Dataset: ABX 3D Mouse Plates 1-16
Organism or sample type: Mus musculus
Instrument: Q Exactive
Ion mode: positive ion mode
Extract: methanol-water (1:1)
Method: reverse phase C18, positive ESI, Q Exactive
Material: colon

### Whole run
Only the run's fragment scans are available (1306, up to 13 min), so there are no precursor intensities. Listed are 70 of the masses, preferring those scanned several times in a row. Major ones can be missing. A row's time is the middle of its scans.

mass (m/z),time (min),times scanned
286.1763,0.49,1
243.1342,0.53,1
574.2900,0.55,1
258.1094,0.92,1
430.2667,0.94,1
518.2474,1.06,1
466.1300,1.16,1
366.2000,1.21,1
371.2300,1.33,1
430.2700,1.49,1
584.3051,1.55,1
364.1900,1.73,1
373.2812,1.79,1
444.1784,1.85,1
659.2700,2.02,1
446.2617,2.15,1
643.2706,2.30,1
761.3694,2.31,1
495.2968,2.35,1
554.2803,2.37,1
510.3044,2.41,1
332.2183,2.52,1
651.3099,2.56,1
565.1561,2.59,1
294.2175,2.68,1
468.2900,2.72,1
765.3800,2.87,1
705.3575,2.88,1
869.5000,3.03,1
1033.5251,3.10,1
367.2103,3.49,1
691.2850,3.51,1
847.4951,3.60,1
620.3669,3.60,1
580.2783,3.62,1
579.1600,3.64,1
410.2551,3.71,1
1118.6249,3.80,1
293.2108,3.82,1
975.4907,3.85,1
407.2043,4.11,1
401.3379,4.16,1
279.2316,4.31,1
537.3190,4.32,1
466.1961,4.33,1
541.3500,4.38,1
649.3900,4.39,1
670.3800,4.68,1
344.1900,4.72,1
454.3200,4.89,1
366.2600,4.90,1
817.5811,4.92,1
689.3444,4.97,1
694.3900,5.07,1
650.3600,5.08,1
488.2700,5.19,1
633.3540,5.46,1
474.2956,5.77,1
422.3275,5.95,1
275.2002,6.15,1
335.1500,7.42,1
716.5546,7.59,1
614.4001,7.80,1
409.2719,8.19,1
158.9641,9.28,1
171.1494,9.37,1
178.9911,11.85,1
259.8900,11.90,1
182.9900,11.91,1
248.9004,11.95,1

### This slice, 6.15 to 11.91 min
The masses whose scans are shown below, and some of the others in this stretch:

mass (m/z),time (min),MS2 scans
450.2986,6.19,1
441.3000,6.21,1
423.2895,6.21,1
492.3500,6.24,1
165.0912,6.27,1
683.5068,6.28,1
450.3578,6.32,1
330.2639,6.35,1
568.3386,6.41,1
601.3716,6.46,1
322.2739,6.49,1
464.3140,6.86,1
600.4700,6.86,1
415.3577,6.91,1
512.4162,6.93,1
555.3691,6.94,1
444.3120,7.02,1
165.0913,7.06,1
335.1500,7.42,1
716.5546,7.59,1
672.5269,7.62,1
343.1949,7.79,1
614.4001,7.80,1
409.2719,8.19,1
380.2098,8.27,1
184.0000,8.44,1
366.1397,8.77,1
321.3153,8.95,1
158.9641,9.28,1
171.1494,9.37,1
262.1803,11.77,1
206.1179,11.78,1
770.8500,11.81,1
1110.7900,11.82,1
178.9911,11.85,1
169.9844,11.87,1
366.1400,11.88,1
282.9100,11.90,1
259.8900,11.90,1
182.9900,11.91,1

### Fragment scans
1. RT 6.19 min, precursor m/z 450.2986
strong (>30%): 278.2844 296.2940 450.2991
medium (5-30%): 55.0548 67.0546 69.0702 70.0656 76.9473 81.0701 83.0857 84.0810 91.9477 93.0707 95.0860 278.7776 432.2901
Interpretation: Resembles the [M+H]+ spectrum of LPE O-18:2 (m/z 464.3136); the precursor differs by -CH2. (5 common, 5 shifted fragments) So [M+H]+ of C22H44NO6P. Likely change: one CH2 fewer (demethylated form or lower homolog). Treat the relationship as a lead only.
Peak assignments: 67.0546 C5H7+; 69.0702 C5H9+; 70.0656 C4H8N+; 81.0701 C6H9+; 83.0857 C6H11+; 84.0810 C5H10N+; 93.0707 C7H9+; 95.0860 C7H11+; 278.2844 C19H36N+; 296.2940 C19H38NO+; 450.2991 precursor

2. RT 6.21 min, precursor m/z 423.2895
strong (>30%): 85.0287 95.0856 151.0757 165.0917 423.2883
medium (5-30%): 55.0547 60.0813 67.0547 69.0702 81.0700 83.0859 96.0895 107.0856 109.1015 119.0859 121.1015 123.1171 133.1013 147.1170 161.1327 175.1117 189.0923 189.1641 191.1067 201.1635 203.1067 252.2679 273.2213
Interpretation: The ion is C28H39O3+.
Peak assignments: 55.0547 C4H7+; 67.0547 C5H7+; 69.0702 C5H9+; 81.0700 C6H9+; 83.0859 C6H11+; 85.0287 C4H5O2+; 95.0856 C7H11+; 107.0856 C8H11+; 109.1015 C8H13+; 119.0859 C9H11+; 121.1015 C9H13+; 123.1171 C9H15+; 133.1013 C10H13+; 147.1170 C11H15+; 151.0757 C9H11O2+; 161.1327 C12H17+; 165.0917 C10H13O2+; 175.1117 C12H15O+; 189.0923 C12H13O2+; 189.1641 C14H21+; 191.1067 C12H15O2+; 201.1635 C15H21+; 203.1067 C13H15O2+; 273.2213 C19H29O+; 423.2883 precursor

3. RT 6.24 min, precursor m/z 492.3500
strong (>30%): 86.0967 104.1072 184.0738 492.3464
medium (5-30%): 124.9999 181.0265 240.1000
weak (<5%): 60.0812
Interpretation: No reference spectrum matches. Formula: undetermined. Low-mass fragments fit 104.1072 C5H14NO+, 86.0967 C5H12N+. Possible markers: 104.1072 (choline).

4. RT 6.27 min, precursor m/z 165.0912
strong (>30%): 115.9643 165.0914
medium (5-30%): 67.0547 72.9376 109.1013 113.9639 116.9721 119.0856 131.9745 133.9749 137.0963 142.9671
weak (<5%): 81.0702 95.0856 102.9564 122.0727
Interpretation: Best ion formula, uncertain: C10H13O2+. Much of the strong signal is not assigned to this ion.

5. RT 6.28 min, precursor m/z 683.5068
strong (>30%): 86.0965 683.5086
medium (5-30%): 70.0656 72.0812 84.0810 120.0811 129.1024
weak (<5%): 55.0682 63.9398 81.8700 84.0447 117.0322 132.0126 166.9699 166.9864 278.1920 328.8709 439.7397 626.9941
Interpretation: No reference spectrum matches. Formula: undetermined. Low-mass fragments fit 86.0965 C5H12N+, 84.0810 C5H10N+, 84.0447 C4H6NO+, 72.0812 C4H10N+, 70.0656 C4H8N+. Possible markers: 86.0965 (leucine or isoleucine immonium), 84.0810 (lysine or pipecolate immonium), 70.0656 (proline immonium).

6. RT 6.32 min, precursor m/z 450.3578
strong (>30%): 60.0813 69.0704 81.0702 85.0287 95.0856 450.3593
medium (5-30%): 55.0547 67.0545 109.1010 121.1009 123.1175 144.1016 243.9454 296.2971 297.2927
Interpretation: The ion is C27H48NO4+.
Peak assignments: 55.0547 C4H7+; 60.0813 C3H10N+; 67.0545 C5H7+; 69.0704 C5H9+; 81.0702 C6H9+; 85.0287 C4H5O2+; 95.0856 C7H11+; 109.1010 C8H13+; 121.1009 C9H13+; 123.1175 C9H15+; 144.1016 C7H14NO2+; 450.3593 precursor

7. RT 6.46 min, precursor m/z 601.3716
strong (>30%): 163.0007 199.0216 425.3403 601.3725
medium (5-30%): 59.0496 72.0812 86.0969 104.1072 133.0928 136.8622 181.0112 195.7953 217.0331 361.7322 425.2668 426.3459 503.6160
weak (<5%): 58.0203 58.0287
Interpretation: Ion C33H54NaO8+, likely [M+Na]+ of C33H54O8; structure open.
Peak assignments: 59.0496 C3H7O+; 163.0007 C6H4NaO4+; 181.0112 C6H6NaO5+; 199.0216 C6H8NaO6+; 217.0331 C6H10NaO7+; 425.2668 C25H38NaO4+; 425.3403 C27H46NaO2+; 601.3725 precursor
Candidates for C33H54O8 [M+Na]+, with the chance of each: CC(C)CC(=O)CC(C)C1CCC2C3CCC4CC(OC5OC(C(=O)O)C(O)C(O)C5O)CCC4(C)C3CCC12C 0.14; not listed 0.86

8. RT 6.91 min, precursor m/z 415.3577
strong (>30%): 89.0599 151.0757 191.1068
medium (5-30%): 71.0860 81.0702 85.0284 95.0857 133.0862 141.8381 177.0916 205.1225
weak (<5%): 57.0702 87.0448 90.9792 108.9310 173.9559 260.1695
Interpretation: Best ion formula, uncertain: C28H47O2+. Class: Prenol lipids.
Peak assignments: 57.0702 C4H9+; 71.0860 C5H11+; 81.0702 C6H9+; 85.0284 C4H5O2+; 87.0448 C4H7O2+; 95.0857 C7H11+; 151.0757 C9H11O2+; 177.0916 C11H13O2+; 191.1068 C12H15O2+; 205.1225 C13H17O2+
Candidates for C28H46O2 [M+H]+, with the chance of each: CC(C)=CCCC(C)CCCC(C)CCCC1(C)CCc2c(C)c(O)cc(C)c2O1 0.20; CC(=CCCC1(C)CCc2cc(O)c(C)c(C)c2O1)CCCC(C)CCCC(C)C 0.20; not listed 0.60

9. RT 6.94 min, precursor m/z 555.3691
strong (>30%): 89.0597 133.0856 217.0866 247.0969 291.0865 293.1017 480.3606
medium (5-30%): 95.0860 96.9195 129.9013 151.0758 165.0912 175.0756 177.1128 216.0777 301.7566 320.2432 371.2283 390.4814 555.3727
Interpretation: Best ion formula, uncertain: C34H51O6+. This scan alone may not settle the call.
Peak assignments: 95.0860 C7H11+; 151.0758 C9H11O2+; 165.0912 C10H13O2+; 175.0756 C11H11O2+; 216.0777 C13H12O3+•; 217.0866 C13H13O3+; 247.0969 C14H15O4+; 291.0865 C15H15O6+; 293.1017 C15H17O6+; 480.3606 C32H48O3+•; 555.3727 precursor

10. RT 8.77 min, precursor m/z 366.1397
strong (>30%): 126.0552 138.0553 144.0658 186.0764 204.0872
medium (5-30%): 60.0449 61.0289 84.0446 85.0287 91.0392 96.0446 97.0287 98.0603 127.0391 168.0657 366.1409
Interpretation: The ion is C14H24NO10+. Class: Organooxygen compounds.
Peak assignments: 60.0449 C2H6NO+; 61.0289 C2H5O2+; 84.0446 C4H6NO+; 85.0287 C4H5O2+; 91.0392 C3H7O3+; 96.0446 C5H6NO+; 97.0287 C5H5O2+; 98.0603 C5H8NO+; 126.0552 C6H8NO2+; 127.0391 C6H7O3+; 138.0553 C7H8NO2+; 144.0658 C6H10NO3+; 168.0657 C8H10NO3+; 186.0764 C8H12NO4+; 204.0872 C8H14NO5+; 366.1409 precursor

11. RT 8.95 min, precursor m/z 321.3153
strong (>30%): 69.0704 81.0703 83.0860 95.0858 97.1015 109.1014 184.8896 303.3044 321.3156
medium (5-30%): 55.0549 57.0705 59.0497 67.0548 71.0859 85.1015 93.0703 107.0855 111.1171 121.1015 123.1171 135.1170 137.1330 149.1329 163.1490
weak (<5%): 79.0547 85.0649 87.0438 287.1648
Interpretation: The ion is C22H41O+. Class: Fatty Acyls.
Peak assignments: 55.0549 C4H7+; 57.0705 C4H9+; 59.0497 C3H7O+; 67.0548 C5H7+; 69.0704 C5H9+; 71.0859 C5H11+; 79.0547 C6H7+; 81.0703 C6H9+; 83.0860 C6H11+; 85.0649 C5H9O+; 85.1015 C6H13+; 93.0703 C7H9+; 95.0858 C7H11+; 97.1015 C7H13+; 107.0855 C8H11+; 109.1014 C8H13+; 111.1171 C8H15+; 121.1015 C9H13+; 123.1171 C9H15+; 135.1170 C10H15+; 137.1330 C10H17+; 149.1329 C11H17+; 163.1490 C12H19+; 303.3044 C22H39+ (loss of H2O); 321.3156 precursor

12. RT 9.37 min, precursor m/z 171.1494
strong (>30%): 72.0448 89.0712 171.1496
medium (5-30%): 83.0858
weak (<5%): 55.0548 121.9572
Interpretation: Ion C9H19N2O+, likely [M+H]+ of C9H18N2O; structure open.
Peak assignments: 55.0548 C4H7+; 72.0448 C3H6NO+ (loss of C6H13N); 83.0858 C6H11+ (loss of C3H8N2O); 89.0712 C3H9N2O+ (loss of C6H10); 171.1496 precursor
Candidates for C9H18N2O [M+H]+, with the chance of each: 3-Cyclohexyl-1,1-dimethylurea, CN(C)C(=O)NC1CCCCC1 0.28; not listed 0.72

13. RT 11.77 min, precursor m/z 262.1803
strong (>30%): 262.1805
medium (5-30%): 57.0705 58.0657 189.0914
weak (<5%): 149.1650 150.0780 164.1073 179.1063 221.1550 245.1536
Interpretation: The ion is C16H24NO2+.
Peak assignments: 57.0705 C4H9+; 58.0657 C3H8N+; 164.1073 C10H14NO+ (loss of C6H10O); 179.1063 C11H15O2+ (loss of C5H9N); 189.0914 C12H13O2+ (loss of C4H11N); 221.1550 C14H21O2+ (loss of C2H3N); 245.1536 C16H21O2+ (loss of NH3); 262.1805 precursor

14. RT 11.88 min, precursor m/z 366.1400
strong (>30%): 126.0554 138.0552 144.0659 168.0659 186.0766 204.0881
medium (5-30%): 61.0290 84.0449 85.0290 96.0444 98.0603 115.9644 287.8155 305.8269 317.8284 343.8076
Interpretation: The ion is C14H24NO10+. Class: Organooxygen compounds.
Peak assignments: 61.0290 C2H5O2+; 84.0449 C4H6NO+; 85.0290 C4H5O2+; 96.0444 C5H6NO+; 98.0603 C5H8NO+; 126.0554 C6H8NO2+; 138.0552 C7H8NO2+; 144.0659 C6H10NO3+; 168.0659 C8H10NO3+; 186.0766 C8H12NO4+; 204.0881 C8H14NO5+

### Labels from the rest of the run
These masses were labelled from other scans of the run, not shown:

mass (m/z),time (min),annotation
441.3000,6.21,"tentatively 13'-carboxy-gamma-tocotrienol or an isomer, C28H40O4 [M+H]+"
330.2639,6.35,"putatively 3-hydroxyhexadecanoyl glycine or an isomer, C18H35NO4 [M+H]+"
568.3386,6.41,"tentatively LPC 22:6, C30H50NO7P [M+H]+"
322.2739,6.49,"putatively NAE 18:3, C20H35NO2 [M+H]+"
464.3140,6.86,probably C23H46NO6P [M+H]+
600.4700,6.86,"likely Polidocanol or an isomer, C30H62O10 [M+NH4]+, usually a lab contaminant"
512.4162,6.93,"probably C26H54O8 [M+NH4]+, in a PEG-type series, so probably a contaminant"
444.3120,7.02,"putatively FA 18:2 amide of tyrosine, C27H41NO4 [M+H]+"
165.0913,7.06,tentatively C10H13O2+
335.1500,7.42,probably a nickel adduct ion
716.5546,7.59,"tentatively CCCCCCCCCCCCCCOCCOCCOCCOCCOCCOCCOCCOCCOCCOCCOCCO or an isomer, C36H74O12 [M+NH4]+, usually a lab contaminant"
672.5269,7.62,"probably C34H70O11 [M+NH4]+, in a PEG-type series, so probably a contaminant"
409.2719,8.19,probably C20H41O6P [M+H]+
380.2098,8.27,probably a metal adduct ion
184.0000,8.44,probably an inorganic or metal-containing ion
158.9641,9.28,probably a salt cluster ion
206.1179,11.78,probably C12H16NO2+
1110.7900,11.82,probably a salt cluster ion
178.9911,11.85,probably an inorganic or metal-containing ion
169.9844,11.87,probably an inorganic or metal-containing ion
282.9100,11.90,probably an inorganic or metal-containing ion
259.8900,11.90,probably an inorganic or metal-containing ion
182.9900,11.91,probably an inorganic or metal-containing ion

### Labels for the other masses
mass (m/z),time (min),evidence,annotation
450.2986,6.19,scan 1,probably C22H44NO6P [M+H]+
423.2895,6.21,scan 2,C28H39O3+
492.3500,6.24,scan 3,unknown
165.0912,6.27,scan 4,tentatively C10H13O2+ (the spectrum may be mixed)
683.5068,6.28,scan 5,unknown
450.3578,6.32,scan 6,C27H48NO4+
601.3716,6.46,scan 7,probably C33H54O8 [M+Na]+
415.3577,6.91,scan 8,tentatively C28H47O2+
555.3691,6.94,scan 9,tentatively C34H51O6+
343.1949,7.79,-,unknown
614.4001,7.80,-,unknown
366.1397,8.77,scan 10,C14H24NO10+
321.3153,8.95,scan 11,C22H41O+
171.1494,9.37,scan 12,probably C9H18N2O [M+H]+
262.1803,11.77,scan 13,C16H24NO2+
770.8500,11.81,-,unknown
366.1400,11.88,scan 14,C14H24NO10+